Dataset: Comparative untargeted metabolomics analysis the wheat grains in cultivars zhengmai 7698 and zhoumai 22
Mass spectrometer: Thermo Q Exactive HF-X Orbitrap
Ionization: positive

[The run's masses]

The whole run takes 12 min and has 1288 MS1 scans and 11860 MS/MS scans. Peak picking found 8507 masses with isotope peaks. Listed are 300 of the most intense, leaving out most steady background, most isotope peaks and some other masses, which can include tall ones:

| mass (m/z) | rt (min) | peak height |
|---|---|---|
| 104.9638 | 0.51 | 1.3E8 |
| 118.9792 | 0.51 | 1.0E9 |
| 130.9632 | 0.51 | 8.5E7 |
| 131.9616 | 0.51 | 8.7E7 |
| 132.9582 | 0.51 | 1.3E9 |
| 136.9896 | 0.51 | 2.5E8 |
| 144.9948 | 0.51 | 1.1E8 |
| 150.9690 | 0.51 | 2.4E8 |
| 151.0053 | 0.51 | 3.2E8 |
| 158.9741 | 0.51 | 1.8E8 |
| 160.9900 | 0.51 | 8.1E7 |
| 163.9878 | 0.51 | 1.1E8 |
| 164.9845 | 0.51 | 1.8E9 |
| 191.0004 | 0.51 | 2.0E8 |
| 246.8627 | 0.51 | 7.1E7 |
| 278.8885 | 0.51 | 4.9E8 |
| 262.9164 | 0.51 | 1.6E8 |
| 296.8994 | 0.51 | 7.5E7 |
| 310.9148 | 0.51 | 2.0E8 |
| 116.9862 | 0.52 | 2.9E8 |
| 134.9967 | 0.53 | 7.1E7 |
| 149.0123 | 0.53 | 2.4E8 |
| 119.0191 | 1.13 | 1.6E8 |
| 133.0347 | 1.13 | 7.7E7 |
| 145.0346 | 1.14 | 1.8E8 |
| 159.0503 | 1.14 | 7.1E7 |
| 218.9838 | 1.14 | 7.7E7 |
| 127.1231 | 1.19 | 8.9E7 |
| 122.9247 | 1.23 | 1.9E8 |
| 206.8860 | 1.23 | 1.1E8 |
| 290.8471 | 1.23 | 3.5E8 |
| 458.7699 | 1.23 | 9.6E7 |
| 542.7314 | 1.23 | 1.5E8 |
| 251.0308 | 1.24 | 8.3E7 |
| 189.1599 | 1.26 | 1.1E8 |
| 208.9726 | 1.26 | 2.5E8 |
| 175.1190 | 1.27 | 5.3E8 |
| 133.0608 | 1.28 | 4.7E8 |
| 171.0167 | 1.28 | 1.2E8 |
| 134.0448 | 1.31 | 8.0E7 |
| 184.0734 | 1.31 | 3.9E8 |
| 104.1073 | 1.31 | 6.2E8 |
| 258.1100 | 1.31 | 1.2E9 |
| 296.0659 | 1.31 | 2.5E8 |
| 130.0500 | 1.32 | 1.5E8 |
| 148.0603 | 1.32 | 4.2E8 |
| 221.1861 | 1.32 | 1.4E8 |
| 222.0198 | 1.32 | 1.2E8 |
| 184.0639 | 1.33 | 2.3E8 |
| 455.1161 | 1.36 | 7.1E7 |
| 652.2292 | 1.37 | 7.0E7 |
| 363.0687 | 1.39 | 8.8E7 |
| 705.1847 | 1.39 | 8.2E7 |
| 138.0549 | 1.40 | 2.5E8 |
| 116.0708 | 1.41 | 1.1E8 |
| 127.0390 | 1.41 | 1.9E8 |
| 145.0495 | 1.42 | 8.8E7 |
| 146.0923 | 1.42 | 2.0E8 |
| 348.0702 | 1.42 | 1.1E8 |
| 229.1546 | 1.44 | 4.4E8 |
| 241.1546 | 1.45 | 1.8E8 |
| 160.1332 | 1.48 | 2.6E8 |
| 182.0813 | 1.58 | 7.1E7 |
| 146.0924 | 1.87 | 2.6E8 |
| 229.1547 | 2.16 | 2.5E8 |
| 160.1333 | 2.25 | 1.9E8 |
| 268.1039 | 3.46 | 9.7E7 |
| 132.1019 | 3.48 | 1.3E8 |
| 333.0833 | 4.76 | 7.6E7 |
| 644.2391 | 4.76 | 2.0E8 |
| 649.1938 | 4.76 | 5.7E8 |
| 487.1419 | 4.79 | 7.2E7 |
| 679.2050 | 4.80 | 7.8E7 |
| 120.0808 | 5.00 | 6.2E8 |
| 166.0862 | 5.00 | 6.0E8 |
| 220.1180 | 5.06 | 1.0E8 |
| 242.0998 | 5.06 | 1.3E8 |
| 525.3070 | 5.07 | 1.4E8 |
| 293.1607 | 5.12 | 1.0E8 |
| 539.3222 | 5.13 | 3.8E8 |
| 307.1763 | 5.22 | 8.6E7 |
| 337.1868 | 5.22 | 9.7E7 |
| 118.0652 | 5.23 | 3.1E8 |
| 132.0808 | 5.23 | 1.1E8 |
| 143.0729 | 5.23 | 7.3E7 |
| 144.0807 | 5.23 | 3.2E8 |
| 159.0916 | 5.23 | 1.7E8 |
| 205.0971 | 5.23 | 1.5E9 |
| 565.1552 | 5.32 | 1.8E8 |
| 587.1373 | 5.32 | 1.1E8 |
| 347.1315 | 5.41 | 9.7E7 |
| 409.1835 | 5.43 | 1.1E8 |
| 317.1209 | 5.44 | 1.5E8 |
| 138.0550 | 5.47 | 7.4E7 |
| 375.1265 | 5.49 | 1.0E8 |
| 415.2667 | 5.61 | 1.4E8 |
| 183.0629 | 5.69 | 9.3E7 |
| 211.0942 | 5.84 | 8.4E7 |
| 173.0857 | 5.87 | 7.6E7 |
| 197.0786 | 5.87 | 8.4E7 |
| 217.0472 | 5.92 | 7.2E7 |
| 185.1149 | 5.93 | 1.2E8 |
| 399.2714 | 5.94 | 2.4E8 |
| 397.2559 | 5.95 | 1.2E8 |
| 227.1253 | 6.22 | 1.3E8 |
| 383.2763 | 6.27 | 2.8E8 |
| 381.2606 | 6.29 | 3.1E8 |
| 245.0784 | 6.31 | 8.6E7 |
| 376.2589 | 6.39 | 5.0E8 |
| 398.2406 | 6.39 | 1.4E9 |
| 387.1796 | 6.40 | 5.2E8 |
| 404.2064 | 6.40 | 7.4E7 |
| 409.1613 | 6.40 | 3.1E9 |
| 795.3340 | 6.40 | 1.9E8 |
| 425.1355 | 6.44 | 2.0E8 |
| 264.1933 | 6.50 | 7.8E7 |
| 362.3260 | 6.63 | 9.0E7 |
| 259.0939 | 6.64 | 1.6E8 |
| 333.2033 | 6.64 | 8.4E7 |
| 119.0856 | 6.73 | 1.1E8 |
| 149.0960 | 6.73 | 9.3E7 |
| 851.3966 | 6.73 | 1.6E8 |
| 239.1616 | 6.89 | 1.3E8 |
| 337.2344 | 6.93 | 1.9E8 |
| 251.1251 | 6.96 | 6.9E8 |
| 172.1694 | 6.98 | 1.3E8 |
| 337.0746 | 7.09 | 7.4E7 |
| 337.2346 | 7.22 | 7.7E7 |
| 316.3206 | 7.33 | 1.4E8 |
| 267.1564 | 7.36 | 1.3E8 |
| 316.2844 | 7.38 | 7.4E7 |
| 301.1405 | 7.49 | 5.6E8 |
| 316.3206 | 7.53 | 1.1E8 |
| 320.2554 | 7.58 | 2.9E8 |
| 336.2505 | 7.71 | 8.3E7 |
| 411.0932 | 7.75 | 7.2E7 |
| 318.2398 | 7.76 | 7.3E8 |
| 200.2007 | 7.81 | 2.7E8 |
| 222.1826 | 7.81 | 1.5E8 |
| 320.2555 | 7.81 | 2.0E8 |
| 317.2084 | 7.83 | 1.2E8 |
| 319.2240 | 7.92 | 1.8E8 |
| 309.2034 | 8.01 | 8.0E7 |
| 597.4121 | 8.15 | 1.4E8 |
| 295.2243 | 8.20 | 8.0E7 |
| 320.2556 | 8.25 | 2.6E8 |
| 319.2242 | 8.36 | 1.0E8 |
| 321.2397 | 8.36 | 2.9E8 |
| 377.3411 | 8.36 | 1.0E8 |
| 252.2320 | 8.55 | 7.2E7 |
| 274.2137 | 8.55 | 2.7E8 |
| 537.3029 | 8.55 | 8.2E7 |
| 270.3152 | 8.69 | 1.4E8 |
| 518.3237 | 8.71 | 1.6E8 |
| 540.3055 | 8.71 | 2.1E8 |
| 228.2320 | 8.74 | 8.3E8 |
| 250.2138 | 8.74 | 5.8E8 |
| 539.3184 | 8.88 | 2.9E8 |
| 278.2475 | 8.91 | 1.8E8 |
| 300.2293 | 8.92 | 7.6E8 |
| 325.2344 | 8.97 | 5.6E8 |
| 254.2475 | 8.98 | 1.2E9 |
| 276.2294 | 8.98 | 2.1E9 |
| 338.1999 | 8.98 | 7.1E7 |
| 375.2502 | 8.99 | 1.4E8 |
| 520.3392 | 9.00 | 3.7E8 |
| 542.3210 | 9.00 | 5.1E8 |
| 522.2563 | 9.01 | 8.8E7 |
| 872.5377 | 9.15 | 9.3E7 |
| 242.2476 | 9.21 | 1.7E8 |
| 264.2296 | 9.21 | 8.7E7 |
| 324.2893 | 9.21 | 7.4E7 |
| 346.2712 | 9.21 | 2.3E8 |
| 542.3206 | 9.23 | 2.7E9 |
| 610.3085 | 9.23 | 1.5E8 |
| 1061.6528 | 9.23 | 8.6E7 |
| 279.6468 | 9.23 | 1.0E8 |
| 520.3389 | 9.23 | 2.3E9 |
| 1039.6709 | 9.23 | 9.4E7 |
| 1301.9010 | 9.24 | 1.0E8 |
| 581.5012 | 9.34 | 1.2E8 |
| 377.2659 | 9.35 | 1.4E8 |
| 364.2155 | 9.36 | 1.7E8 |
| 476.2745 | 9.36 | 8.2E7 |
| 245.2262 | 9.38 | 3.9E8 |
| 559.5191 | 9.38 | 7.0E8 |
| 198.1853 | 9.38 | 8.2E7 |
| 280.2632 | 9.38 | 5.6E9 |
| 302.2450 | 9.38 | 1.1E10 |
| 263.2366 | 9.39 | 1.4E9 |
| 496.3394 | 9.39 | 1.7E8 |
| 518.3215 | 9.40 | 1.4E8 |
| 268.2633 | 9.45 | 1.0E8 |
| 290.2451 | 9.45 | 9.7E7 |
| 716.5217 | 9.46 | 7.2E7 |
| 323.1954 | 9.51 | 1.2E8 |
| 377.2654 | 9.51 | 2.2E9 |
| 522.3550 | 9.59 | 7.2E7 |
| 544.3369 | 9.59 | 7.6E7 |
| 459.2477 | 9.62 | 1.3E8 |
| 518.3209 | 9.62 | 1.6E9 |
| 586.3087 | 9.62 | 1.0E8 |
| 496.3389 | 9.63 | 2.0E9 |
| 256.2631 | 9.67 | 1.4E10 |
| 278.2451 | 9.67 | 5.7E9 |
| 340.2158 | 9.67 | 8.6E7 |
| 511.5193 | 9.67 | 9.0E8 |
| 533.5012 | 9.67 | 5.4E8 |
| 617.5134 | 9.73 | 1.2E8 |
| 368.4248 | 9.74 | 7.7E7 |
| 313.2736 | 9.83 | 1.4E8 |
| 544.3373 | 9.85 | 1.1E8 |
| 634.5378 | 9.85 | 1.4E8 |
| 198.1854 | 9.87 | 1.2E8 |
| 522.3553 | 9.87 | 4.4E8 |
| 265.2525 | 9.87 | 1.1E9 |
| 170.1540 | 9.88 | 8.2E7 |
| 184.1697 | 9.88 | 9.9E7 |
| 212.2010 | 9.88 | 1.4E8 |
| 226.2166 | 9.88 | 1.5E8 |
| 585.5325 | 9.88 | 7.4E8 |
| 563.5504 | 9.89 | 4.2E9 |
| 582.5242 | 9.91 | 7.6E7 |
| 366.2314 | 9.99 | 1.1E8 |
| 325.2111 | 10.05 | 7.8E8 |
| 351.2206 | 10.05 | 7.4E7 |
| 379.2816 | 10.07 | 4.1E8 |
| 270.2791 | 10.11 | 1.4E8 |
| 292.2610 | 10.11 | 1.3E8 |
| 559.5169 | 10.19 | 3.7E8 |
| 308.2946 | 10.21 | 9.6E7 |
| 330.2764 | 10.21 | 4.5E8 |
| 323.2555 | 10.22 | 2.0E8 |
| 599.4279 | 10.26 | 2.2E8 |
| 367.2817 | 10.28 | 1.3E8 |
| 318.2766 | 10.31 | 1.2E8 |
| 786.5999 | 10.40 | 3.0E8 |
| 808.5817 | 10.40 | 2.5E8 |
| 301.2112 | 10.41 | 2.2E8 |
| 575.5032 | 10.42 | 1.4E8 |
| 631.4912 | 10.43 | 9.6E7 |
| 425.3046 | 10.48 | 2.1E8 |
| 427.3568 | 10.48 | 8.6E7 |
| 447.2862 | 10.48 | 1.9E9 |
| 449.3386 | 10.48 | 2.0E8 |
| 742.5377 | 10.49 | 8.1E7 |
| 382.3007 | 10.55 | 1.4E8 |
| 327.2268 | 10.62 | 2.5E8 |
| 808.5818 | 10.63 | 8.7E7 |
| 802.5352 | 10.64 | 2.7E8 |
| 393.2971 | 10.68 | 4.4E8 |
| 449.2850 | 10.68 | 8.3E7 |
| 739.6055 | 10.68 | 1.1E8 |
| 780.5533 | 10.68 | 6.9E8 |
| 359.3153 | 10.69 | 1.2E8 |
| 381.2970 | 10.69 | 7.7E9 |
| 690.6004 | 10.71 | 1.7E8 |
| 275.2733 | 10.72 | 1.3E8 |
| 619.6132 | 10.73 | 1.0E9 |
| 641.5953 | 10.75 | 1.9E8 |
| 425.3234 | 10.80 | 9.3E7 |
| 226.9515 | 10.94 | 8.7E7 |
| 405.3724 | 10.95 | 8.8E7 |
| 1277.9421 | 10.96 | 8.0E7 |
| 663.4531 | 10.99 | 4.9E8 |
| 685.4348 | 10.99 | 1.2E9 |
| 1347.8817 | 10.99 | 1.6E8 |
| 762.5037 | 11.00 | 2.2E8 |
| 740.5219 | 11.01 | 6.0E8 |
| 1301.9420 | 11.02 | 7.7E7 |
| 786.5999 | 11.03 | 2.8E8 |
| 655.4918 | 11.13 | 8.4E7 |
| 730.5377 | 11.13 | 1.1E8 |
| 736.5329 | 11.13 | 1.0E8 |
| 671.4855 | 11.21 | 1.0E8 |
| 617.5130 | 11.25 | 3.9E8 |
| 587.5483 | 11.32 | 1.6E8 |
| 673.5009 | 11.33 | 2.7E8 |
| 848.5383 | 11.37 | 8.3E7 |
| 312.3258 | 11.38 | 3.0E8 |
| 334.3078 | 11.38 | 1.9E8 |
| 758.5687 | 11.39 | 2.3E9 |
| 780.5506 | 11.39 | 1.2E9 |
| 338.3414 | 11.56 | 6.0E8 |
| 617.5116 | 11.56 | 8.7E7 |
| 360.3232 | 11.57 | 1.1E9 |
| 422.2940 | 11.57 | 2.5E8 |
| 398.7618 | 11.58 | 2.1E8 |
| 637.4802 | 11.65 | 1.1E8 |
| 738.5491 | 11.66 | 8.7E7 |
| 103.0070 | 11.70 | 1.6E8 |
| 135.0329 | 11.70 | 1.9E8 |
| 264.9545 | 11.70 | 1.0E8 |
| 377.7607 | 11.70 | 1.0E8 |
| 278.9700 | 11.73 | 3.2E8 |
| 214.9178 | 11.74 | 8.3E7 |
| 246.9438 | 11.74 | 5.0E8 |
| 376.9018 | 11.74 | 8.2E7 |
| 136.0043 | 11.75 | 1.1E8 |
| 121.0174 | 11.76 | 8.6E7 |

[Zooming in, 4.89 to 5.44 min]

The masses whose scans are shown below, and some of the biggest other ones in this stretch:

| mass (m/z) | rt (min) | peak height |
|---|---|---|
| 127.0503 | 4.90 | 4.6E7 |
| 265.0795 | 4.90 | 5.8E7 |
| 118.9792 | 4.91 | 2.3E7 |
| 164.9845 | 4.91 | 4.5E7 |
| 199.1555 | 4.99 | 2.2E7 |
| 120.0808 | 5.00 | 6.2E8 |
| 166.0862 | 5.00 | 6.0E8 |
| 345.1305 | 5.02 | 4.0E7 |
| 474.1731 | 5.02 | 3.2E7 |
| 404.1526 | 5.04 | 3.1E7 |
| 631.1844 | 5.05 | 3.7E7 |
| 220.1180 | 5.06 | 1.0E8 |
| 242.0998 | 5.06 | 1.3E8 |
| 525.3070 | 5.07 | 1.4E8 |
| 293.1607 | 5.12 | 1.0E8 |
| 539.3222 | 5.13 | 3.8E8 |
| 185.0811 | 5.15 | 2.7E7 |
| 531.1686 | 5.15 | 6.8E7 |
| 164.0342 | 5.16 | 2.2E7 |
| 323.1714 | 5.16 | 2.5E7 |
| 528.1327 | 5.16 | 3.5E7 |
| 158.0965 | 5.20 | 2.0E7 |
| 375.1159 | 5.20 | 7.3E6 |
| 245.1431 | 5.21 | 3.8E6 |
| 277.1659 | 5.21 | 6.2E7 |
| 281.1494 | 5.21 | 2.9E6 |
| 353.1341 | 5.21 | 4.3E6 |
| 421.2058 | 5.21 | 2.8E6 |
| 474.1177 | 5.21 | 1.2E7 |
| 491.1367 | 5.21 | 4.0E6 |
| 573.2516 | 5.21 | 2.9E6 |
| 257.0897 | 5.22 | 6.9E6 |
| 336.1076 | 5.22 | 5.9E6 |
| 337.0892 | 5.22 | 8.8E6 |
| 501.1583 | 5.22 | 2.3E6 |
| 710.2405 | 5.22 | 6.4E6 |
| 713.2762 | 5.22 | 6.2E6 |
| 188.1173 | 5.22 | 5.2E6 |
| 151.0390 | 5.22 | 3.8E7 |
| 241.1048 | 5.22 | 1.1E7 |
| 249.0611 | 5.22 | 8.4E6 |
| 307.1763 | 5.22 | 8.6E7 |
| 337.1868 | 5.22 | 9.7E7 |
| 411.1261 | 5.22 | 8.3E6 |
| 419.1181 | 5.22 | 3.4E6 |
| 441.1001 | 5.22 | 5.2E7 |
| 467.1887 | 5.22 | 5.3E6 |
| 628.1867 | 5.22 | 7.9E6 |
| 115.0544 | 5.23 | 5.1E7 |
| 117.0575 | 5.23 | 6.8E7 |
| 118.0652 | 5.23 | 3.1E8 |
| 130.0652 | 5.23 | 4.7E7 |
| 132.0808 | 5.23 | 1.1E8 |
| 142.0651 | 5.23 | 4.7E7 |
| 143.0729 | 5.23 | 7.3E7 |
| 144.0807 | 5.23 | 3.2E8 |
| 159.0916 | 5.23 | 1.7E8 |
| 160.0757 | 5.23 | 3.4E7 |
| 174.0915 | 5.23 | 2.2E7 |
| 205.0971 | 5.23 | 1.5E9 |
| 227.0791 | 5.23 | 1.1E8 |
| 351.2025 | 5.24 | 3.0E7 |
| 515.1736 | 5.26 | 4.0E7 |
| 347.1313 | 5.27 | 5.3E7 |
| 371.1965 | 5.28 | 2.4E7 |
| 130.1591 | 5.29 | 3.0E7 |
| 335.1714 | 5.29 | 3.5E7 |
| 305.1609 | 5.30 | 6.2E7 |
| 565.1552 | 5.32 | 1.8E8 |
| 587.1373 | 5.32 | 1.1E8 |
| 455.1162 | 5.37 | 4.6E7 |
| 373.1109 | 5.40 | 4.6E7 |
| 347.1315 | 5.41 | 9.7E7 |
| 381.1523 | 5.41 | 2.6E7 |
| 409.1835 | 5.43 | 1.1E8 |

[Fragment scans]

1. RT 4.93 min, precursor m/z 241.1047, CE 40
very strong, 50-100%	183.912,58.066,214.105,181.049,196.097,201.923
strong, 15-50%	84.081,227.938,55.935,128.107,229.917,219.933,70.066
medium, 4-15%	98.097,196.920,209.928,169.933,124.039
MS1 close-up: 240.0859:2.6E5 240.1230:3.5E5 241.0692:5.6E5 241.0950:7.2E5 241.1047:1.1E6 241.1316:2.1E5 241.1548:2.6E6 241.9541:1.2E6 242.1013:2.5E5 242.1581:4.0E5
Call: Fragments with one fitting formula: 98.097 C6H12N+, 84.081 C5H10N+, 70.066 C4H8N+. No confident formula. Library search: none. The spectrum may be mixed.

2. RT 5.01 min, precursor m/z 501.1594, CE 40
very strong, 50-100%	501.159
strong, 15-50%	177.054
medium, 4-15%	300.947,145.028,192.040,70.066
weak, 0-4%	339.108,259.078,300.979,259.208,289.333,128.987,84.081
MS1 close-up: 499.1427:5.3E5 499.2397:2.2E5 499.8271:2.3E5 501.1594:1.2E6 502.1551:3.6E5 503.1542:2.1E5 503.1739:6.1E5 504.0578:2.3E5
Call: Precursor loses C6H10O5 to 339.108, C12H20O10 to 177.054. Fragments with one fitting formula: 84.081 C5H10N+, 70.066 C4H8N+. No confident formula. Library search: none.

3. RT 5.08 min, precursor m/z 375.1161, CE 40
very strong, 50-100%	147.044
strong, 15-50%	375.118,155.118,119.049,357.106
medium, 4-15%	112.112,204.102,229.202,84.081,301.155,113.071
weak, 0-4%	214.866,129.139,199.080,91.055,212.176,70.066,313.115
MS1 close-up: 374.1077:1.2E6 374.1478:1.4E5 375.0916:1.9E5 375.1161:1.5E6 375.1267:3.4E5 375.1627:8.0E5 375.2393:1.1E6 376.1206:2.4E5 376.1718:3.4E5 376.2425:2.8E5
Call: Tentative composition C16H20N2NaO7+. Estimated probability 0.63. The spectrum may be mixed.
Fragment ions: 84.081 = C5H10N+; 112.112 = C7H14N+; 113.071 = C5H9N2O+; 119.049 = C8H7O+; 147.044 = C9H7O2+; 155.118 = C8H15N2O+; 204.102 = C12H14NO2+; 357.106 = C16H18N2NaO6+; 375.118 = precursor

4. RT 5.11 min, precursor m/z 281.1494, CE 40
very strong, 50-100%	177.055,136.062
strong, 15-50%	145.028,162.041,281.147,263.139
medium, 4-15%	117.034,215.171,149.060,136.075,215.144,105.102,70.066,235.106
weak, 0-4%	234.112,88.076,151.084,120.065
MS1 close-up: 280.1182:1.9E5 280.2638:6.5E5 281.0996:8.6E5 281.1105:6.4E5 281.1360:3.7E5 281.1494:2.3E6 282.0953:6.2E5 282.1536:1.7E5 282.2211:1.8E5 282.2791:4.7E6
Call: C14H21N2O4+; most likely C14H20N2O4 as [M+H]+. No structure assigned. Estimated probability 0.96.
Possible structures for C14H20N2O4 [M+H]+ (probability): COc1cc(C=CC(O)=NCCC(O)CN)ccc1O 7%; COc1cc(C=CC(=O)NCC(O)CCN)ccc1O 4%; other 89%
Fragment ions: 70.066 = C4H8N+; 105.102 = C4H13N2O+; 117.034 = C8H5O+; 136.075 = C8H10NO+; 145.028 = C9H5O2+; 149.060 = C9H9O2+; 177.055 = C10H9O3+; 263.139 = C14H19N2O3+; 281.147 = precursor

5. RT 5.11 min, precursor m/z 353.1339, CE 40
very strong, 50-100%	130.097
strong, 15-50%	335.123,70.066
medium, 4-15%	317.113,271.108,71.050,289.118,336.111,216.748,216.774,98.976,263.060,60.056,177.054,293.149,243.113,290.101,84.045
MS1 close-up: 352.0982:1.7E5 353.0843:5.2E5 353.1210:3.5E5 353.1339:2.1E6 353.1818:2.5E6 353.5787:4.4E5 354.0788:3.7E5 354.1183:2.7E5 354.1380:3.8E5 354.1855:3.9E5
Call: Tentative composition C16H21N2O7+. This ion alone may not settle the call. The spectrum may be mixed.

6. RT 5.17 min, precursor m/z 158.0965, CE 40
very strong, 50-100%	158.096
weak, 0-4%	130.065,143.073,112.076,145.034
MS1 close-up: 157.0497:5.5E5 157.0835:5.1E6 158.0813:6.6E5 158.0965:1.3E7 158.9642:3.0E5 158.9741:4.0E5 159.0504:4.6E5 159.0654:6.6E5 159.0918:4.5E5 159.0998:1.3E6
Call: Composition C11H12N+; not identified further. Estimated probability 0.96.
Fragment ions: 130.065 = C9H8N+; 143.073 = C10H9N+•; 158.096 = precursor

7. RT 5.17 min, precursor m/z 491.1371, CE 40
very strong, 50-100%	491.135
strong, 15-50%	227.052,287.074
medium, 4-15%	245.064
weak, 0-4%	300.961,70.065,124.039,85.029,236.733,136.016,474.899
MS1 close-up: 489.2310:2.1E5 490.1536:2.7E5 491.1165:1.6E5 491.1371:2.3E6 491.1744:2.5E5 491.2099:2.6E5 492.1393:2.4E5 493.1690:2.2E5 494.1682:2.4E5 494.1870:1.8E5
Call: Fragments with one fitting formula: 85.029 C4H5O2+, 70.065 C4H8N+. No confident formula. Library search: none.

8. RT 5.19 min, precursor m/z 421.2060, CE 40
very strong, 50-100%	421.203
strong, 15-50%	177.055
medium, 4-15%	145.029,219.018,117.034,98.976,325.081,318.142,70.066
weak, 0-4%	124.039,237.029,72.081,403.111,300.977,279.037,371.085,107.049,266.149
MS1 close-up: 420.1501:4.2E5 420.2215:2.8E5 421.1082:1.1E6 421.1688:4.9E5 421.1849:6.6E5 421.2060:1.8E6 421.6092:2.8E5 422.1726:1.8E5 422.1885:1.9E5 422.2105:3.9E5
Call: Fragments with one fitting formula: 107.049 C7H7O+, 72.081 C4H10N+, 70.066 C4H8N+. No confident formula. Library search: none. The spectrum may be mixed.

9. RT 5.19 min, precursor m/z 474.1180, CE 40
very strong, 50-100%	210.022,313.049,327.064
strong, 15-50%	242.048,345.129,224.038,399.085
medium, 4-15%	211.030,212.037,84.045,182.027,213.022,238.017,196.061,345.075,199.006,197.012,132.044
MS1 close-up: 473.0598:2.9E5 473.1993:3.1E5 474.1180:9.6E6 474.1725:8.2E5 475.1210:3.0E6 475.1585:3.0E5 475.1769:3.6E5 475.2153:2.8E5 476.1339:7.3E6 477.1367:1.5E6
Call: C18H24N3O10S+; most likely C18H23N3O10S as [M+H]+. No structure assigned. Estimated probability 0.75.
Fragment ions: 84.045 = C4H6NO+; 132.044 = C8H6NO+; 182.027 = C8H8NO2S+; 196.061 = C9H10NO4+; 197.012 = C5H9O6S+; 199.006 = C8H7O4S+; 210.022 = C9H8NO3S+; 213.022 = C9H9O4S+; 238.017 = C10H8NO4S+; 313.049 = C12H13N2O6S+; 327.064 = C13H15N2O6S+; 345.075 = C13H17N2O7S+; 345.129 = C14H21N2O8+; 399.085 = C16H19N2O8S+

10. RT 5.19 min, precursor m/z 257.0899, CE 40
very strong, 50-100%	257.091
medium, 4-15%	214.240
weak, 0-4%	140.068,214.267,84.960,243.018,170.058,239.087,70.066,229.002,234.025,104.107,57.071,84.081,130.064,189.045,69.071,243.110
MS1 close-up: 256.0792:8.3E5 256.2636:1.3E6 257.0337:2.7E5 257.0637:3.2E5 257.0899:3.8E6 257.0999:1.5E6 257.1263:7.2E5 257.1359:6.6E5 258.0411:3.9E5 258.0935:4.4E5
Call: Composition C12H14N2NaO3+; not identified further. This ion alone may not settle the call. The spectrum may be mixed.

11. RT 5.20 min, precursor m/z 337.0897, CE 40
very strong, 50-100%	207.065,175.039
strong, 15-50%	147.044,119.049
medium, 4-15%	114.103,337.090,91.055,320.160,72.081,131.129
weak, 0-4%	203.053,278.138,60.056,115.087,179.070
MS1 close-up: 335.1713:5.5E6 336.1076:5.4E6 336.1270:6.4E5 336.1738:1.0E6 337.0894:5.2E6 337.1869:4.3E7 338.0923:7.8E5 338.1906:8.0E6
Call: Tentative composition C14H18NaO8+. Estimated probability 0.63. The spectrum may be mixed.
Fragment ions: 91.055 = C7H7+; 119.049 = C8H7O+; 147.044 = C9H7O2+; 175.039 = C10H7O3+; 207.065 = C11H11O4+; 337.090 = precursor

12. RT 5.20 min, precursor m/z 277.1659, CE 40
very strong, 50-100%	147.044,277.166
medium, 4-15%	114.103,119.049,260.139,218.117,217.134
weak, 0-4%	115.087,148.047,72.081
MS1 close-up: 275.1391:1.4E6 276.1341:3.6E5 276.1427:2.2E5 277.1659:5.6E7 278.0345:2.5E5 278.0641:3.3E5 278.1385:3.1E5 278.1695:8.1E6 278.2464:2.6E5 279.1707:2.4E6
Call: Coumaroyl agmatine, C14H20N4O2, [M+H]+, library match (level 2). SMILES NC(N)=NCCCCNC(=O)C=Cc1ccc(O)cc1. Compound class: Phenylpropanoids and polyketides / Cinnamic acids and derivatives.
Fragment ions: 72.081 = C4H10N+; 114.103 = C5H12N3+; 115.087 = C5H11N2O+; 119.049 = C8H7O+; 147.044 = C9H7O2+ coumaroyl acylium; 217.134 = C13H17N2O+; 218.117 = C13H16NO2+; 260.139 = C14H18N3O2+; 277.166 = precursor

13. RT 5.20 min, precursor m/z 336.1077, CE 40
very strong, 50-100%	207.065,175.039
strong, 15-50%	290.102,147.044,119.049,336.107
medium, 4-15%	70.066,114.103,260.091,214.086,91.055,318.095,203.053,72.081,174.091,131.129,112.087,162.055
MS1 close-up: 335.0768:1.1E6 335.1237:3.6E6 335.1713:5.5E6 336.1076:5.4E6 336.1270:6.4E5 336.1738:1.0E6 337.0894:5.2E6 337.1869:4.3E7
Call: Elutes with scan 5, and the two masses fit one molecule, C16H20N2O7, as [M+H]+ there and [M+H-NH3]+ here. The ion is then C16H18NO7+.
Fragment ions: 70.066 = C4H8N+; 72.081 = C4H10N+; 91.055 = C7H7+; 119.049 = C8H7O+; 147.044 = C9H7O2+; 162.055 = C9H8NO2+; 174.091 = C11H12NO+; 175.039 = C10H7O3+; 207.065 = C11H11O4+; 214.086 = C13H12NO2+; 260.091 = C14H14NO4+; 290.102 = C15H16NO5+; 336.107 = precursor

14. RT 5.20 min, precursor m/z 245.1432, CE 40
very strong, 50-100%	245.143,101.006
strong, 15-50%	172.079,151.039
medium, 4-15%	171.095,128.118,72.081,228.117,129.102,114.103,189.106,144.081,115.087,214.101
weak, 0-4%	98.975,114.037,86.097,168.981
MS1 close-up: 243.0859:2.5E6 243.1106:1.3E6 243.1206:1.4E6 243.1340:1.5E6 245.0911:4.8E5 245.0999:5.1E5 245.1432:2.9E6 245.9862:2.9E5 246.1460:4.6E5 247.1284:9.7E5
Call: Precursor loses NH3 to 228.117. Fragments with one fitting formula: 128.118 C6H14N3+, 115.087 C5H11N2O+, 114.103 C5H12N3+, 72.081 C4H10N+. No confident formula. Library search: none.

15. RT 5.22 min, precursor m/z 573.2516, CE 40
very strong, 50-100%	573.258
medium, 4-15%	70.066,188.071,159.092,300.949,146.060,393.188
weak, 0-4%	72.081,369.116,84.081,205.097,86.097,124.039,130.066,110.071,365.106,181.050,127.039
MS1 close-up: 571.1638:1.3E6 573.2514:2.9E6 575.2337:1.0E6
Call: Precursor loses C6H12O6 to 393.188. Fragments with one fitting formula: 159.092 C10H11N2+, 130.066 C9H8N+, 110.071 C5H8N3+, 86.097 C5H12N+, 84.081 C5H10N+, 72.081 C4H10N+, 70.066 C4H8N+. Ranked ion formulas (unconfirmed): C23H37N6O11+ 0.13. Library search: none.

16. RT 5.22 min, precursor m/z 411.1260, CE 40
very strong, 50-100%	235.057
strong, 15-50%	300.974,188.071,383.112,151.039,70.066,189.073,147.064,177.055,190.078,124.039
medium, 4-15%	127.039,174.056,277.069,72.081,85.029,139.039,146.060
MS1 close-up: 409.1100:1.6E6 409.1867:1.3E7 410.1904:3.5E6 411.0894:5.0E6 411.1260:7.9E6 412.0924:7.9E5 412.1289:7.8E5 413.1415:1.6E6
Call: Fragments with one fitting formula: 139.039 C7H7O3+, 127.039 C6H7O3+, 85.029 C4H5O2+, 72.081 C4H10N+, 70.066 C4H8N+. No confident formula. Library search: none.

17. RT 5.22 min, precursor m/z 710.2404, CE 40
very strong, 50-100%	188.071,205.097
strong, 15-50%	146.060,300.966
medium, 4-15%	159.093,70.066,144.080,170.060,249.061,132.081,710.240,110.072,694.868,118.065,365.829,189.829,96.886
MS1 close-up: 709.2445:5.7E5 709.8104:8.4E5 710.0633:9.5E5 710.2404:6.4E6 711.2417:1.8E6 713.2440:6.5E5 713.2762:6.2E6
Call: Fragments with one fitting formula: 159.093 C10H11N2+, 132.081 C9H10N+, 118.065 C8H8N+, 70.066 C4H8N+. No confident formula. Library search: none.

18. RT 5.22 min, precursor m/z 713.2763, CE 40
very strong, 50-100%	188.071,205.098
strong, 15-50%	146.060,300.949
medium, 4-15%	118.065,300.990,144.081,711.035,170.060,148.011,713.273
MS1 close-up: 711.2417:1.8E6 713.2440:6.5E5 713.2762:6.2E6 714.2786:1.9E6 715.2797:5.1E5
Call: Fragments with one fitting formula: 144.081 C10H10N+, 118.065 C8H8N+. No confident formula. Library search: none.

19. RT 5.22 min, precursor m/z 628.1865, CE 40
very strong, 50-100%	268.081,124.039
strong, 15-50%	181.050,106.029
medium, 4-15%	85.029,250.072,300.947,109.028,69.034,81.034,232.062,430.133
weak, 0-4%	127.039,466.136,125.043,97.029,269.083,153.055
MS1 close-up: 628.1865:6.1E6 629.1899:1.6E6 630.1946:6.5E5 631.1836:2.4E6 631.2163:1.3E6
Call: C27H34NO16+; most likely C27H33NO16 as [M+H]+. No structure assigned. Estimated probability 0.86.
Fragment ions: 69.034 = C4H5O+; 81.034 = C5H5O+; 85.029 = C4H5O2+; 106.029 = C6H4NO+; 109.028 = C6H5O2+; 124.039 = C6H6NO2+; 181.050 = C9H9O4+; 232.062 = C12H10NO4+; 250.072 = C12H12NO5+; 268.081 = C12H14NO6+

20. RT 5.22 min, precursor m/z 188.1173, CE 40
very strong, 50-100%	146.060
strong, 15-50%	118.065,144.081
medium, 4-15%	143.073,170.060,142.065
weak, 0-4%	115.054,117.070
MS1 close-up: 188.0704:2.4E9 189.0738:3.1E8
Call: Fragments with one fitting formula: 144.081 C10H10N+, 142.065 C10H8N+, 118.065 C8H8N+. No confident formula. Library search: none. The spectrum may be mixed.

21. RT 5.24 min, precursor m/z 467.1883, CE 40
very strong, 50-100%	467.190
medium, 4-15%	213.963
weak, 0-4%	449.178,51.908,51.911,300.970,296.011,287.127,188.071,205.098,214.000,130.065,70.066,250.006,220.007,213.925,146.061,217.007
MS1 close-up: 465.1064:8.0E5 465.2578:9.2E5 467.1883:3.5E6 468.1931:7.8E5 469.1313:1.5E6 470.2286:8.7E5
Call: Precursor loses H2O to 449.178, C6H12O6 to 287.127. Fragments with one fitting formula: 130.065 C9H8N+, 70.066 C4H8N+. No confident formula. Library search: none.

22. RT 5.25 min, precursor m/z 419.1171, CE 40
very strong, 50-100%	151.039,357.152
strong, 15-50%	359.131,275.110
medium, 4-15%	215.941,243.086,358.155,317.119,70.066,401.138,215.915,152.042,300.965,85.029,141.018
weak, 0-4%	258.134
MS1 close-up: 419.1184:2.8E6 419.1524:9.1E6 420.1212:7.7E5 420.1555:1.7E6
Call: C17H23O12+; most likely C17H22O12 as [M+H]+. No structure assigned. The spectrum may be mixed.

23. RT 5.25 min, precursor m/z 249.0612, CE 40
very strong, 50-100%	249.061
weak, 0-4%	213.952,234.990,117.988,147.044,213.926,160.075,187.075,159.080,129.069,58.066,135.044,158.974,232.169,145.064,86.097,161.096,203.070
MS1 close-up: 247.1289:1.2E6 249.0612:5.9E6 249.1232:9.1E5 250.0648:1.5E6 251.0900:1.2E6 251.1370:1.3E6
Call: Fragments with one fitting formula: 58.066 C3H8N+. No confident formula. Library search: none.

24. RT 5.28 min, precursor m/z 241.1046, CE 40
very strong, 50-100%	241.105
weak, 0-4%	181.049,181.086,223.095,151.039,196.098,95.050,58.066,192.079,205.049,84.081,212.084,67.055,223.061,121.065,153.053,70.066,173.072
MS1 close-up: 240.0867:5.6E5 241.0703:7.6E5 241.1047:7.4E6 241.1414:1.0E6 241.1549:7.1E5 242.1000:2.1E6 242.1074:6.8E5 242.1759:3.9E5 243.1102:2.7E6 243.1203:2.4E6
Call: Precursor loses H2O to 223.095. Fragments with one fitting formula: 84.081 C5H10N+, 70.066 C4H8N+, 67.055 C5H7+. No confident formula. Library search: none.

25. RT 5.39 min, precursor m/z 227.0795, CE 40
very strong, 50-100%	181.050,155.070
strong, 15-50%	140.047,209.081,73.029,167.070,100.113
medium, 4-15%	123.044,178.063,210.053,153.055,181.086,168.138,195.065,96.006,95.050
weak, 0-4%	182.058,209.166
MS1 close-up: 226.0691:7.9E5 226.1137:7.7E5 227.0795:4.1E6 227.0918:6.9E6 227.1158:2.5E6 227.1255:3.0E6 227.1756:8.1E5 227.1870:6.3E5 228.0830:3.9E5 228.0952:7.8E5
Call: Likely Tryptophan, NC(Cc1c[nH]c2ccccc12)C(=O)O (C11H12N2O2, [M+Na]+). Estimated probability 0.78. Class: Indoles and derivatives. This ion alone may not settle the call. The spectrum may be mixed.
Fragment ions: 73.029 = C3H5O2+; 95.050 = C6H7O+; 96.006 = C2H3NNaO2+; 123.044 = C7H7O2+; 140.047 = C8H7NNa+; 155.070 = C9H10NNa+•; 167.070 = C10H10NNa+•; 181.050 = C10H8NNaO+•; 210.053 = C11H9NNaO2+

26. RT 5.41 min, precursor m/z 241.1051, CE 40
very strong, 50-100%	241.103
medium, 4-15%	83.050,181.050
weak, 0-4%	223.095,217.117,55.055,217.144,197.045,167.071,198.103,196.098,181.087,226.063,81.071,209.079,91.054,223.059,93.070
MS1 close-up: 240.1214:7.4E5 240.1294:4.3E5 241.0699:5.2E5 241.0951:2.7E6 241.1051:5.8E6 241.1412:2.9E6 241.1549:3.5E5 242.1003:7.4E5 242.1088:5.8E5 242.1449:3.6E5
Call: Precursor loses H2O to 223.095. Fragments with one fitting formula: 91.054 C7H7+, 83.050 C5H7O+, 81.071 C6H9+, 55.055 C4H7+. No confident formula. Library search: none. The spectrum may be mixed.

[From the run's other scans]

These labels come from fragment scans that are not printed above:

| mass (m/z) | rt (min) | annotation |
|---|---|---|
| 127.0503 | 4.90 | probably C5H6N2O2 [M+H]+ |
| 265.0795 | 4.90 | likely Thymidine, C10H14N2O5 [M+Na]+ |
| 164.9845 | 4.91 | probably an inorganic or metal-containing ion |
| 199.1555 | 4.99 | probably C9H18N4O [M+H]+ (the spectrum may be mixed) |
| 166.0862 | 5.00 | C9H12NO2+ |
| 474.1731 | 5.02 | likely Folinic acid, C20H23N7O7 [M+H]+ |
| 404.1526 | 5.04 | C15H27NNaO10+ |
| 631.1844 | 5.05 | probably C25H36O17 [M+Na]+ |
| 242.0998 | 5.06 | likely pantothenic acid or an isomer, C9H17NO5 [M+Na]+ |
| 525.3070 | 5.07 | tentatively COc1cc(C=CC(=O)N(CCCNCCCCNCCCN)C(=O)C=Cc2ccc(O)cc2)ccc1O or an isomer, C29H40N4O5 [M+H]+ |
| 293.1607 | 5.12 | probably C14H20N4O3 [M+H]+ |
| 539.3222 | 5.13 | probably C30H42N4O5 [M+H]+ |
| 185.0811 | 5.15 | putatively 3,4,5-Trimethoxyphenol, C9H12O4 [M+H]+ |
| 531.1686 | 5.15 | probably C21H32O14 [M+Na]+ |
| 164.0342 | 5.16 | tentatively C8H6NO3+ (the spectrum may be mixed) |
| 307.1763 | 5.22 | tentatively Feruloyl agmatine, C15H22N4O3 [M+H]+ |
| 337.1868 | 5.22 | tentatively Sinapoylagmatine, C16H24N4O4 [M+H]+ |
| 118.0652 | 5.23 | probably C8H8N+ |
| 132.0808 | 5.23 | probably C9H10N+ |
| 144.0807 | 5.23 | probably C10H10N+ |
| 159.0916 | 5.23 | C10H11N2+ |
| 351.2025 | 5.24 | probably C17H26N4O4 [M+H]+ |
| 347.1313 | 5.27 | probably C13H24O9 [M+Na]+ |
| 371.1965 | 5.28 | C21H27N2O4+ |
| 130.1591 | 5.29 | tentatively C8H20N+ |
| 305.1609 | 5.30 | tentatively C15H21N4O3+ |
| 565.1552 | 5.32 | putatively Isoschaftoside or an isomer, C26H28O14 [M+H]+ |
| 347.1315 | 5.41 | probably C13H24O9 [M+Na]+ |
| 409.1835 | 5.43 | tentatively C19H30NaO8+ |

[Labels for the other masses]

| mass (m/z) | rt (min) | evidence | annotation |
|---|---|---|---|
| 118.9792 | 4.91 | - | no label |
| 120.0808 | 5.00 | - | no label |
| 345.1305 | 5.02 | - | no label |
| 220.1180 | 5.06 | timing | probably [M+H]+ of the molecule that gives 242.0998 (likely pantothenic acid or an isomer) |
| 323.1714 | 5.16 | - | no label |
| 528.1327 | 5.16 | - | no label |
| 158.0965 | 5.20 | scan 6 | C11H12N+ |
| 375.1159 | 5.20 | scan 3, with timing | probably [M+Na]+ of the molecule that gives 353.1341 (tentatively C16H20N2O7) |
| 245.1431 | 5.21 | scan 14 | no label |
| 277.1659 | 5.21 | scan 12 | putatively Coumaroyl agmatine, C14H20N4O2 [M+H]+ |
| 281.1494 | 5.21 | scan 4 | probably C14H20N2O4 [M+H]+ |
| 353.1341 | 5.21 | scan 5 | tentatively C16H21N2O7+ (the spectrum may be mixed), which with 375.1159 and 336.1076 fits [M+H]+ of C16H20N2O7 |
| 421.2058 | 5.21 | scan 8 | no label |
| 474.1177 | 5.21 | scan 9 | probably C18H23N3O10S [M+H]+ |
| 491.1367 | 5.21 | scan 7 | no label |
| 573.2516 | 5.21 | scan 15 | no label |
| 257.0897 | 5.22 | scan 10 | probably C12H14N2NaO3+ (the spectrum may be mixed) |
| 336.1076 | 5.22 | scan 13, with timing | probably [M+H-NH3]+ of the molecule that gives 353.1341 (tentatively C16H20N2O7) |
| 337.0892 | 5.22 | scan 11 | tentatively C14H18NaO8+ (the spectrum may be mixed) |
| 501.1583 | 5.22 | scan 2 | no label |
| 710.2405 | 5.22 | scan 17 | no label |
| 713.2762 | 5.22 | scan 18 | no label |
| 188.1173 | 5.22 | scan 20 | no label |
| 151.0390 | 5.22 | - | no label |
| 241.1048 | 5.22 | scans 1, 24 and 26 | no label |
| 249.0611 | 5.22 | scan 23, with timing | probably [M+2Na-H]+ of the molecule that gives 227.0791 (likely Tryptophan) |
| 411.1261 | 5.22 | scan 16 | no label |
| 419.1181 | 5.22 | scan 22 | probably C17H22O12 [M+H]+ (the spectrum may be mixed) |
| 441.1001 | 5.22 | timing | probably [M+Na]+ of the molecule that gives 419.1181 (C17H22O12) |
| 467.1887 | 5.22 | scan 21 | no label |
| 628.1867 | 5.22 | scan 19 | probably C27H33NO16 [M+H]+ |
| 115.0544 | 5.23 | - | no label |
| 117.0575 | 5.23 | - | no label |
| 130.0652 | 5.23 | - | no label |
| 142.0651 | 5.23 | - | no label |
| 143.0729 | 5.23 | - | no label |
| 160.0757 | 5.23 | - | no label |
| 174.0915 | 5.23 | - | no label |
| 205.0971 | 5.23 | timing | probably [M+H]+ of the molecule that gives 227.0791 (likely Tryptophan) |
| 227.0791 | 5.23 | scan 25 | likely Tryptophan, C11H12N2O2 [M+Na]+ (the spectrum may be mixed) |
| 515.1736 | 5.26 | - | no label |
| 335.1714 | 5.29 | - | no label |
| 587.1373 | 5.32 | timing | probably [M+Na]+ of the molecule that gives 565.1552 (putatively Isoschaftoside or an isomer) |
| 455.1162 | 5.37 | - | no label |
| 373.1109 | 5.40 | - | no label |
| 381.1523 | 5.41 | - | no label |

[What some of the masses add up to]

- At 5.06 min, 2 masses probably come from one molecule, likely pantothenic acid or an isomer (C9H17NO5): 242.0998 [M+Na]+ and 220.1180 [M+H]+.
- At 5.21 min, 3 masses probably come from one molecule, C16H20N2O7: 353.1341 [M+H]+, 375.1159 [M+Na]+ and 336.1076 [M+H-NH3]+.
- At 5.22 min, 2 masses probably come from one molecule, C17H22O12: 419.1181 [M+H]+ and 441.1001 [M+Na]+.
- At 5.23 min, 3 masses probably come from one molecule, likely Tryptophan (C11H12N2O2): 227.0791 [M+Na]+, 205.0971 [M+H]+ and 249.0611 [M+2Na-H]+.
- At 5.32 min, 2 masses probably come from one molecule, putatively Isoschaftoside or an isomer (C26H28O14): 565.1552 [M+H]+ and 587.1373 [M+Na]+.